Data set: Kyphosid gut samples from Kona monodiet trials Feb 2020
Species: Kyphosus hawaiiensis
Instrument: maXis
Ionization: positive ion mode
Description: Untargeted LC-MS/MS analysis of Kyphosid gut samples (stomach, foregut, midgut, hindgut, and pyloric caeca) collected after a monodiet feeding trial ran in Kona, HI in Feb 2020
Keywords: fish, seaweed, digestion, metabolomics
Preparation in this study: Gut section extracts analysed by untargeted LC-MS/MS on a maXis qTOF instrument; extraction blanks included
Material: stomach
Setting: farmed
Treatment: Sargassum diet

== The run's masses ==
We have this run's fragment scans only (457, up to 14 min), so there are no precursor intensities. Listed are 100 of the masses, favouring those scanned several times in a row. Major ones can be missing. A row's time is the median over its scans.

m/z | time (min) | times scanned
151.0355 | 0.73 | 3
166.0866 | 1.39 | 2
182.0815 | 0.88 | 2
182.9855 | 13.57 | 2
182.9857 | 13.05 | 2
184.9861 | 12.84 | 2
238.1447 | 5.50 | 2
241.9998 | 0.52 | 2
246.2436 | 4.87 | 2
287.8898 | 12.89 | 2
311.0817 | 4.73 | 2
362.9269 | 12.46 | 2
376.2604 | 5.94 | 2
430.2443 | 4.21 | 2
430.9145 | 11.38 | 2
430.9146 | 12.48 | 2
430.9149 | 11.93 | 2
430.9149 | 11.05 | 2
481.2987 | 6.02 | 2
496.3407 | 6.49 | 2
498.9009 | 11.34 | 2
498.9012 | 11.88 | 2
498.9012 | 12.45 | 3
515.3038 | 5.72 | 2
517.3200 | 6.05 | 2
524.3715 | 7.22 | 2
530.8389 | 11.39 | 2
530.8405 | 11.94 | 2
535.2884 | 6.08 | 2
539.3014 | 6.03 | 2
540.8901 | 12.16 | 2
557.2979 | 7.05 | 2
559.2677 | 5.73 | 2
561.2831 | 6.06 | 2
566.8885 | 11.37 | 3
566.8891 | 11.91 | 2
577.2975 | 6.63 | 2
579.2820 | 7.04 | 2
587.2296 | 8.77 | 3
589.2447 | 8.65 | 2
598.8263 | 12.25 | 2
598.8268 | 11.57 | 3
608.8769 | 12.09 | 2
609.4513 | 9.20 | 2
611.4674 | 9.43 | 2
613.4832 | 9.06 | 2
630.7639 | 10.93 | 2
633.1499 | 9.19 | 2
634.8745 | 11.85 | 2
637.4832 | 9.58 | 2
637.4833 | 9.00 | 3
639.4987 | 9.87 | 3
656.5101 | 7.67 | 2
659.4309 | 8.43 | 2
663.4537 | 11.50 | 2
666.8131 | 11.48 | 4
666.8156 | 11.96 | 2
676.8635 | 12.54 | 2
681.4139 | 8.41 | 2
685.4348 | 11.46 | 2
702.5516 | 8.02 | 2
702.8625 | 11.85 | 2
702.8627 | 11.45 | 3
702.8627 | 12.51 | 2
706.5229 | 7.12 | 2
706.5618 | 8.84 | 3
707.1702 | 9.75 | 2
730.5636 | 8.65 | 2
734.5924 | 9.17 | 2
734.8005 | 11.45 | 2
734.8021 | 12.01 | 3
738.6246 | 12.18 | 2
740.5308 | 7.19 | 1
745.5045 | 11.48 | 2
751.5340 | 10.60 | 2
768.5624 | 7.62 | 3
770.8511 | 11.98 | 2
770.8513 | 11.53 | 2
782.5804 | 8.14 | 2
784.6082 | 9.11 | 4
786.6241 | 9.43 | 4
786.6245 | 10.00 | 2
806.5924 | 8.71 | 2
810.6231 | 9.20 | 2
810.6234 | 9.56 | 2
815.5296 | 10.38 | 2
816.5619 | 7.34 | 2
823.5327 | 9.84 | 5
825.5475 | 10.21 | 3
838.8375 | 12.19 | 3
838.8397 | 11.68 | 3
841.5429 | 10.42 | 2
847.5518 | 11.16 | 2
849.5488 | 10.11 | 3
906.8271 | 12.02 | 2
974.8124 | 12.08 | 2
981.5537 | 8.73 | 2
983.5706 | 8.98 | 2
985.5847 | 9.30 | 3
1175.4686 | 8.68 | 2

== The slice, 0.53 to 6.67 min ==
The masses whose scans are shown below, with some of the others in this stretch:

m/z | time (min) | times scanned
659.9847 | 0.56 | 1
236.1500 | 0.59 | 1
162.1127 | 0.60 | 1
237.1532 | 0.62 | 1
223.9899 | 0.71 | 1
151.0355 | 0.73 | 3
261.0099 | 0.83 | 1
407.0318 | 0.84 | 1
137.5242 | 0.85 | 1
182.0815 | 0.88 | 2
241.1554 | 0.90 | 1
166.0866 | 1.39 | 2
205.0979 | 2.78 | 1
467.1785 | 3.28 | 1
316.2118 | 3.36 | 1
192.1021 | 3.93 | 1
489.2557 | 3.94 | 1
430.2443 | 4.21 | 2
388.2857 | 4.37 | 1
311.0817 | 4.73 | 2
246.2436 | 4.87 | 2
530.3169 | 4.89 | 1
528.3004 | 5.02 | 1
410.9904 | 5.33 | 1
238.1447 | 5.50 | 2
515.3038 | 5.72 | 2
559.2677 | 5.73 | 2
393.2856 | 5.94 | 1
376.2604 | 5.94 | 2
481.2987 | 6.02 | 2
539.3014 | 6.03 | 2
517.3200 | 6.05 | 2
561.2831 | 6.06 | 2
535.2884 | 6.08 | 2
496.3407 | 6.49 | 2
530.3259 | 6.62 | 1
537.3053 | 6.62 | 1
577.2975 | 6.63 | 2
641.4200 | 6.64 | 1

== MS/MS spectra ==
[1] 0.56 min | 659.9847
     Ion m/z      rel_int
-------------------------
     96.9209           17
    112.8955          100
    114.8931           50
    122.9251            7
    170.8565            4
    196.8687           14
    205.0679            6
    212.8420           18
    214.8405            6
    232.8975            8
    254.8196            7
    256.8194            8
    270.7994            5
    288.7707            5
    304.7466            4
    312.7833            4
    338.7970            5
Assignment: Reads as inorganic or metal-containing ion.

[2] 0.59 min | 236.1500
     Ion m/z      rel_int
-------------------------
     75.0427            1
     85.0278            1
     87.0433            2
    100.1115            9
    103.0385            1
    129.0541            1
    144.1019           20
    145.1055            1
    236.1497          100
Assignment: Ion formula probably C10H22NO5+.
Possible structures for C10H22NO5 [M]+ (probability): C[N+](C)(C)CC(O)CC(=O)OCC(O)CO (in silico) (10%); none of these (90%)
Peaks: 236.1497 precursor; 144.1019 C7H14NO2+; 129.0541 C6H9O3+; 103.0385 C4H7O3+; 100.1115 C6H14N+; 87.0433 C4H7O2+; 85.0278 C4H5O2+

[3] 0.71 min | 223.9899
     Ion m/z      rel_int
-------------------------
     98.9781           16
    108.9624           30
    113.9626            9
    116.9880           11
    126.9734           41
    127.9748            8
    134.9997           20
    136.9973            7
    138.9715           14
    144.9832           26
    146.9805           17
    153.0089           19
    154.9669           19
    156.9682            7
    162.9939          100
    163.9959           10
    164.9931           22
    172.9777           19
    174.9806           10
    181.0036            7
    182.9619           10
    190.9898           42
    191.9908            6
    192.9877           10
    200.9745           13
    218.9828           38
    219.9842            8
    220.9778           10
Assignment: Reads as inorganic or metal-containing ion.

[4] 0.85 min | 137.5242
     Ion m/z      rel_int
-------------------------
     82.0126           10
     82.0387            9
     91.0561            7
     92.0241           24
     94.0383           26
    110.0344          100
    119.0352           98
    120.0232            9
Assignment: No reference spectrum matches. No confident formula.

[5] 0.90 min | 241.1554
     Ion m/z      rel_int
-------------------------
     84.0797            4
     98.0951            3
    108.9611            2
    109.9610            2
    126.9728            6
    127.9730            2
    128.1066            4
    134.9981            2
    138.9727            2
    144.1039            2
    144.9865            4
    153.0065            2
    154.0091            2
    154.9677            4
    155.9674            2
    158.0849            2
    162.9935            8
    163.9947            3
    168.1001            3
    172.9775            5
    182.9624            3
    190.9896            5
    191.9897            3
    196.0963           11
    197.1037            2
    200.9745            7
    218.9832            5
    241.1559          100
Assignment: Ion formula probably C12H21N2O3+.

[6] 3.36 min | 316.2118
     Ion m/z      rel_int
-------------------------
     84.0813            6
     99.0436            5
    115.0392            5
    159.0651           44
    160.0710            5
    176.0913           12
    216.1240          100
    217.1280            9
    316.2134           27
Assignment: Tentatively COC(=O)CCC(=O)OCCN1C(C)(C)CC(O)CC1(C)C (C16H29NO5, [M+H]+).
Possible structures for C16H29NO5 [M+H]+ (probability): COC(=O)CCC(=O)OCCN1C(C)(C)CC(O)CC1(C)C (64%); C=C(CC(=O)OC)OOCCN1C(C)(C)CC(O)CC1(C)C (6%); COC(=O)CCC(=O)OCCN1C(C)(C)CCC(O)C1(C)C (3%); none of these (27%)
Peaks: 316.2134 precursor; 216.1240 C10H18NO4+; 176.0913 C7H14NO4+; 159.0651 C7H11O4+; 115.0392 C5H7O3+; 99.0436 C5H7O2+; 84.0813 C5H10N+

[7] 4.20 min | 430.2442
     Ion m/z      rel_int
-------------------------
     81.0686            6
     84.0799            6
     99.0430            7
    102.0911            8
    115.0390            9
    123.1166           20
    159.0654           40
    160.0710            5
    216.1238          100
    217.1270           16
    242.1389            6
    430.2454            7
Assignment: Likely COC(=O)CCC(=O)OCCN1C(C)(C)CC(OC(=O)CCC(=O)OC)CC1(C)C (C21H35NO8, [M+H]+). Class: Carboxylic acids and derivatives.
Possible structures for C21H35NO8 [M+H]+ (probability): COC(=O)CCC(=O)OCCN1C(C)(C)CC(OC(=O)CCC(=O)OC)CC1(C)C (78%); none of these (22%)
Peaks: 430.2454 precursor; 242.1389 C12H20NO4+; 216.1238 C10H18NO4+; 159.0654 C7H11O4+ (piece *CCOC(=O)CCC(=O)OC); 123.1166 C9H15+; 115.0390 C5H7O3+ (piece *C(=O)CCC(=O)OC); 102.0911 C5H12NO+; 84.0799 C5H10N+ tetrahydropyridinium (piperidine type)

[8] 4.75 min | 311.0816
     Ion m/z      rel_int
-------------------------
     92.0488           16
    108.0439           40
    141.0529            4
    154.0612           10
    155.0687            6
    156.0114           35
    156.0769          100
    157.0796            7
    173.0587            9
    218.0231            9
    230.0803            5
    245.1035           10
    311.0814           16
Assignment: Likely Sulfadimethoxine, COc1cc(NS(=O)(=O)c2ccc(N)cc2)nc(OC)n1 (C12H14N4O4S, [M+H]+). Class: Benzene and substituted derivatives.
Possible structures for C12H14N4O4S [M+H]+ (probability): Sulfadimethoxine, COc1cc(NS(=O)(=O)c2ccc(N)cc2)nc(OC)n1 (79%); sulphamoprine, COc1cc(OC)nc(NS(=O)(=O)c2ccc(N)cc2)n1 (9%); Sulfadoxine, COc1ncnc(NS(=O)(=O)c2ccc(N)cc2)c1OC (5%); none of these (7%)
Peaks: 311.0814 precursor; 245.1035 C12H13N4O2+; 218.0231 C6H8N3O4S+ (piece *S(=O)(=O)Nc1cc(OC)nc(OC)n1); 156.0769 C6H10N3O2+ (piece *Nc1cc(OC)nc(OC)n1); 156.0114 C6H6NO2S+ (piece *S(=O)(=O)c1ccc(N)cc1); 154.0612 C6H8N3O2+ (piece *Nc1cc(OC)nc(OC)n1); 108.0439 C6H6NO+; 92.0488 C6H6N+ (piece *c1ccc(N)cc1)

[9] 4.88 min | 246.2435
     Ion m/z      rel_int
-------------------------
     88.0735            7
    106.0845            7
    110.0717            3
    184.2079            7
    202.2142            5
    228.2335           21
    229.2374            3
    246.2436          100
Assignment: Composition C14H32NO2+; not identified further. This scan alone may not settle the call.

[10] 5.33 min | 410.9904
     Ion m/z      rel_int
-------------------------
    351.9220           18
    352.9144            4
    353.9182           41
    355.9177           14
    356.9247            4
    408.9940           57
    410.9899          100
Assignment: Reads as inorganic or metal-containing ion.

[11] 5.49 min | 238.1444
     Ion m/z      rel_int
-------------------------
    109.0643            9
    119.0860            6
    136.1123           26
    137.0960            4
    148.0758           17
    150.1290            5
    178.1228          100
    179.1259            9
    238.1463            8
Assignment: Likely formula C13H19NO3 ([M+H]+, ion C13H20NO3+).
Peaks: 238.1463 precursor; 178.1228 C11H16NO+; 148.0758 C9H10NO+; 137.0960 C9H13O+; 136.1123 C9H14N+; 119.0860 C9H11+; 109.0643 C7H9O+

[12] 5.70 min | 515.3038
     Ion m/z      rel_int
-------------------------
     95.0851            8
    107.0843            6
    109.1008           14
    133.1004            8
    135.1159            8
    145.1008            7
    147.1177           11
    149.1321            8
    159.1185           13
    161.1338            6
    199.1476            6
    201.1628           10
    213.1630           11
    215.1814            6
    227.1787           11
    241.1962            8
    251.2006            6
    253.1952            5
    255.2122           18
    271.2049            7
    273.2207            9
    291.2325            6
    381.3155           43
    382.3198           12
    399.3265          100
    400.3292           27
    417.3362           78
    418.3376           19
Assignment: Likely formula C27H46O7S ([M+H]+, ion C27H47O7S+).

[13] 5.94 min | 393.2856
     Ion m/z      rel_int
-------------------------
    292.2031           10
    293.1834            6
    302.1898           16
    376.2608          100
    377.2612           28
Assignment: Tentatively CC(C)(C)C(=O)Nc1cc(NC(=O)C(C)(C)C)cc(NC(=O)C(C)(C)C)c1 (C21H33N3O3, [M+NH4]+). Class: Benzene and substituted derivatives.
Possible structures for C21H33N3O3 [M+NH4]+ (probability): CC(C)(C)C(=O)Nc1cc(NC(=O)C(C)(C)C)cc(NC(=O)C(C)(C)C)c1 (67%); N-[3,5-bis(2-methylbutanoylamino)phenyl]-2-methylbutanamide, CCC(C)C(=O)Nc1cc(NC(=O)C(C)CC)cc(NC(=O)C(C)CC)c1 (5%); none of these (28%)
Peaks: 376.2608 C21H34N3O3+; 292.2031 C16H26N3O2+

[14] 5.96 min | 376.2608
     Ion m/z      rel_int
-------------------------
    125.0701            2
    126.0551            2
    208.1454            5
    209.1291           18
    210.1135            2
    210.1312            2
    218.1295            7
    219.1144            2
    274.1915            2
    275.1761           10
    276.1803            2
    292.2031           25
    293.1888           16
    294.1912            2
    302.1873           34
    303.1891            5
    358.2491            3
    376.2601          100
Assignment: Elutes with scan 13, and the two masses fit one molecule, C21H33N3O3, as [M+NH4]+ there and [M+H]+ here. Likely CC(C)(C)C(=O)Nc1cc(NC(=O)C(C)(C)C)cc(NC(=O)C(C)(C)C)c1 (C21H33N3O3, [M+H]+). Class: Benzene and substituted derivatives.
Possible structures for C21H33N3O3 [M+H]+ (probability): CC(C)(C)C(=O)Nc1cc(NC(=O)C(C)(C)C)cc(NC(=O)C(C)(C)C)c1 (71%); none of these (29%)
Peaks: 376.2601 precursor; 358.2491 C21H32N3O2+; 302.1873 C17H24N3O2+; 292.2031 C16H26N3O2+ (piece *Nc1cc(NC(=O)C(C)(C)C)cc(NC(=O)C(C)(C)C)c1); 275.1761 C16H23N2O2+ (piece *c1cc(NC(=O)C(C)(C)C)cc(NC(=O)C(C)(C)C)c1); 274.1915 C16H24N3O+; 218.1295 C12H16N3O+; 210.1135 C11H16NO3+; 209.1291 C11H17N2O2+; 208.1454 C11H18N3O+; 126.0551 C6H8NO2+; 125.0701 C6H9N2O+

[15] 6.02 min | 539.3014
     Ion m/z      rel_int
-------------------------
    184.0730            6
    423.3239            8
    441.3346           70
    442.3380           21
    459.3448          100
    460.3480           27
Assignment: Likely formula C27H48O7S ([M+Na]+, ion C27H48NaO7S+). Class: Steroids and steroid derivatives.
Peaks: 459.3448 C27H48NaO4+; 441.3346 C27H46NaO3+

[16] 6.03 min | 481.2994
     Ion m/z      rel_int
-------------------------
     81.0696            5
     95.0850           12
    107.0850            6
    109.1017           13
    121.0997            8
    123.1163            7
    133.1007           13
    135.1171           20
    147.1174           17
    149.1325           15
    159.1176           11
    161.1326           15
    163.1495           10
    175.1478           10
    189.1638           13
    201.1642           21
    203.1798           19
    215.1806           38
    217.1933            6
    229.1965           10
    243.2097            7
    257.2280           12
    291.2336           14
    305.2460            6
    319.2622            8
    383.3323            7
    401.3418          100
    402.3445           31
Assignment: Likely formula C27H48O7S ([M+H-2H2O]+, ion C27H45O5S+). Class: Steroids and steroid derivatives.
Peaks: 401.3418 C27H45O2+; 383.3323 C27H43O+; 319.2622 C21H35O2+; 305.2460 C20H33O2+; 291.2336 C19H31O2+; 243.2097 C18H27+; 229.1965 C17H25+; 215.1806 C16H23+; 203.1798 C15H23+; 201.1642 C15H21+; 189.1638 C14H21+; 175.1478 C13H19+; 161.1326 C12H17+; 159.1176 C12H15+; 149.1325 C11H17+; 147.1174 C11H15+; 135.1171 C10H15+; 133.1007 C10H13+; 123.1163 C9H15+; 109.1017 C8H13+; 107.0850 C8H11+; 95.0850 C7H11+; 81.0696 C6H9+

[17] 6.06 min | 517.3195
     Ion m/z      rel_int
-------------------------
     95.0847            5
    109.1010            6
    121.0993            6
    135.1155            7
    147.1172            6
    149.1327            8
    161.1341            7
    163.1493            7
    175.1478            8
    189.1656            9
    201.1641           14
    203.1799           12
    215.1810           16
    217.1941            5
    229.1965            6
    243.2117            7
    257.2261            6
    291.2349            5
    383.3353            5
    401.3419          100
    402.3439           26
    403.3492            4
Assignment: Appears at about the same time as scan 15, and together they fit one molecule, C27H48O7S, as [M+Na]+ there and [M+H]+ here. That would make the ion C27H49O7S+.

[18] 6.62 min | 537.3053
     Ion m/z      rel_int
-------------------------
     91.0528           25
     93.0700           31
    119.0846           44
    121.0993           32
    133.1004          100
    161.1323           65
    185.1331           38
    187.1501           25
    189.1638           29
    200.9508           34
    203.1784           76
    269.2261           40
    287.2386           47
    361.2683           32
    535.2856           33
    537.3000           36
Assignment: Ion formula probably C29H45O9+.
Peaks: 537.3000 precursor; 287.2386 C20H31O+; 269.2261 C20H29+; 203.1784 C15H23+; 189.1638 C14H21+; 185.1331 C14H17+; 161.1323 C12H17+; 133.1004 C10H13+; 119.0846 C9H11+; 93.0700 C7H9+

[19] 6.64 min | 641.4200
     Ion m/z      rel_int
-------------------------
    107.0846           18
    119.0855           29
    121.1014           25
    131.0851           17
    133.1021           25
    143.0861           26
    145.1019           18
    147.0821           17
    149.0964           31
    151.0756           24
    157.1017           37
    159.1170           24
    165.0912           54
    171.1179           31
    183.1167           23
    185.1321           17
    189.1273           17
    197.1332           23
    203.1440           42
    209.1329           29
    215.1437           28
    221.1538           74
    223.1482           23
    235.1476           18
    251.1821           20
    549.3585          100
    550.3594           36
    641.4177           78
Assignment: Likely formula C42H56O5 ([M+H]+, ion C42H57O5+). This scan alone may not settle the call.
Possible structures for C42H58O6 [M+H-H2O]+ (probability): Fucoxanthin, CC(=O)OC1CC(C)(C)C(=C=CC(C)=CC=CC(C)=CC=CC=C(C)C=CC=C(C)C(=O)CC23OC2(C)CC(O)CC3(C)C)C(C)(O)C1 (18%); none of these (82%)
Peaks: 641.4177 precursor; 549.3585 C35H49O5+; 235.1476 C18H19+; 223.1482 C17H19+; 221.1538 C14H21O2+; 215.1437 C15H19O+; 209.1329 C16H17+; 203.1440 C14H19O+; 197.1332 C15H17+; 189.1273 C13H17O+; 185.1321 C14H17+; 183.1167 C14H15+; 165.0912 C10H13O2+; 159.1170 C12H15+; 157.1017 C12H13+; 151.0756 C9H11O2+; 149.0964 C10H13O+; 145.1019 C11H13+; 143.0861 C11H11+; 133.1021 C10H13+; 131.0851 C10H11+; 121.1014 C9H13+; 119.0855 C9H11+; 107.0846 C8H11+

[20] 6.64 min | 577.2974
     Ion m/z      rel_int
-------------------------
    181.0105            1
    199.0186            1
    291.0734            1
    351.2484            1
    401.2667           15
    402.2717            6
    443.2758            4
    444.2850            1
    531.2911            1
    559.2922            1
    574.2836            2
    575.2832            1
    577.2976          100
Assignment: Likely formula C29H46O10 ([M+Na]+, ion C29H46NaO10+).
Peaks: 577.2976 precursor; 531.2911 C28H44NaO8+; 443.2758 C25H40NaO5+; 401.2667 C23H38NaO4+; 181.0105 C6H6NaO5+

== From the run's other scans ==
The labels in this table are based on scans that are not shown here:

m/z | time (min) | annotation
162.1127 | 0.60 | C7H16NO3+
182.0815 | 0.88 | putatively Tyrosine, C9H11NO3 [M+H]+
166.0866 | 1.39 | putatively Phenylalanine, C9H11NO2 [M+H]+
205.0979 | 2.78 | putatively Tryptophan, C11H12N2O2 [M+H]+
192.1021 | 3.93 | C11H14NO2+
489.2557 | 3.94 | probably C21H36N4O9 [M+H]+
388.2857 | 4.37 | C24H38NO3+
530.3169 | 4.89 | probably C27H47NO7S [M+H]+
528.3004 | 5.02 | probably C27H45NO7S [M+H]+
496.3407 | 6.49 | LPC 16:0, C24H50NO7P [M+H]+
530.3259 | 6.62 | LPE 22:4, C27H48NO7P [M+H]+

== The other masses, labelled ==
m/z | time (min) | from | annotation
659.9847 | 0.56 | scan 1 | probably an inorganic or metal-containing ion
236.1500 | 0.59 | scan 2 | tentatively C10H22NO5+
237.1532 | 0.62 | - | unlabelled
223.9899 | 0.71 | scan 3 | probably an inorganic or metal-containing ion
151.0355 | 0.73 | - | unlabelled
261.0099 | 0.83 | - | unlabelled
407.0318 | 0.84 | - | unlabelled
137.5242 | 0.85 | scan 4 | unlabelled
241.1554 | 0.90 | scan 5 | tentatively C12H21N2O3+
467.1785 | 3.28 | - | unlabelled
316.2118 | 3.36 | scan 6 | tentatively COC(=O)CCC(=O)OCCN1C(C)(C)CC(O)CC1(C)C, C16H29NO5 [M+H]+, usually a lab contaminant
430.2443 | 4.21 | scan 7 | likely COC(=O)CCC(=O)OCCN1C(C)(C)CC(OC(=O)CCC(=O)OC)CC1(C)C, C21H35NO8 [M+H]+, usually a lab contaminant
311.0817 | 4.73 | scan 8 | likely Sulfadimethoxine, C12H14N4O4S [M+H]+, often an added standard
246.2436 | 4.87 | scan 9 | probably C14H32NO2+
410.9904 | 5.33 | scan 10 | probably an inorganic or metal-containing ion
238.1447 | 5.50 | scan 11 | probably C13H19NO3 [M+H]+
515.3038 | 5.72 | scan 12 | probably C27H46O7S [M+H]+
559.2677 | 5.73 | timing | probably [M+2Na-H]+ of the molecule that gives 515.3038 (C27H46O7S)
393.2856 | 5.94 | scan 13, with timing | probably [M+NH4]+ of the molecule that gives 376.2604 (C21H33N3O3), usually a lab contaminant
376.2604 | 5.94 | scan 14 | likely CC(C)(C)C(=O)Nc1cc(NC(=O)C(C)(C)C)cc(NC(=O)C(C)(C)C)c1, C21H33N3O3 [M+H]+, usually a lab contaminant
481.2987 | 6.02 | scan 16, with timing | probably [M+H-2H2O]+ of the molecule that gives 517.3200 (C27H48O7S)
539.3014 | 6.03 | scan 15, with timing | probably [M+Na]+ of the molecule that gives 517.3200 (C27H48O7S)
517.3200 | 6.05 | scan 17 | probably C27H48O7S [M+H]+
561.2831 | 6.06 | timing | probably [M+2Na-H]+ of the molecule that gives 517.3200 (C27H48O7S)
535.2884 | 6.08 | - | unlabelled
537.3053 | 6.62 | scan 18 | tentatively C29H45O9+
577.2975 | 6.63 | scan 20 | probably C29H46O10 [M+Na]+
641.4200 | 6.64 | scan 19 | probably C42H56O5 [M+H]+

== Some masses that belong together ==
- At 5.72 min, 2 masses probably come from one molecule, C27H46O7S: 515.3038 [M+H]+ and 559.2677 [M+2Na-H]+.
- At 5.94 min, 2 masses probably come from one molecule, likely CC(C)(C)C(=O)Nc1cc(NC(=O)C(C)(C)C)cc(NC(=O)C(C)(C)C)c1 (C21H33N3O3), usually a lab contaminant: 376.2604 [M+H]+ and 393.2856 [M+NH4]+.
- At 6.05 min, 4 masses probably come from one molecule, C27H48O7S: 517.3200 [M+H]+, 539.3014 [M+Na]+, 481.2987 [M+H-2H2O]+ and 561.2831 [M+2Na-H]+.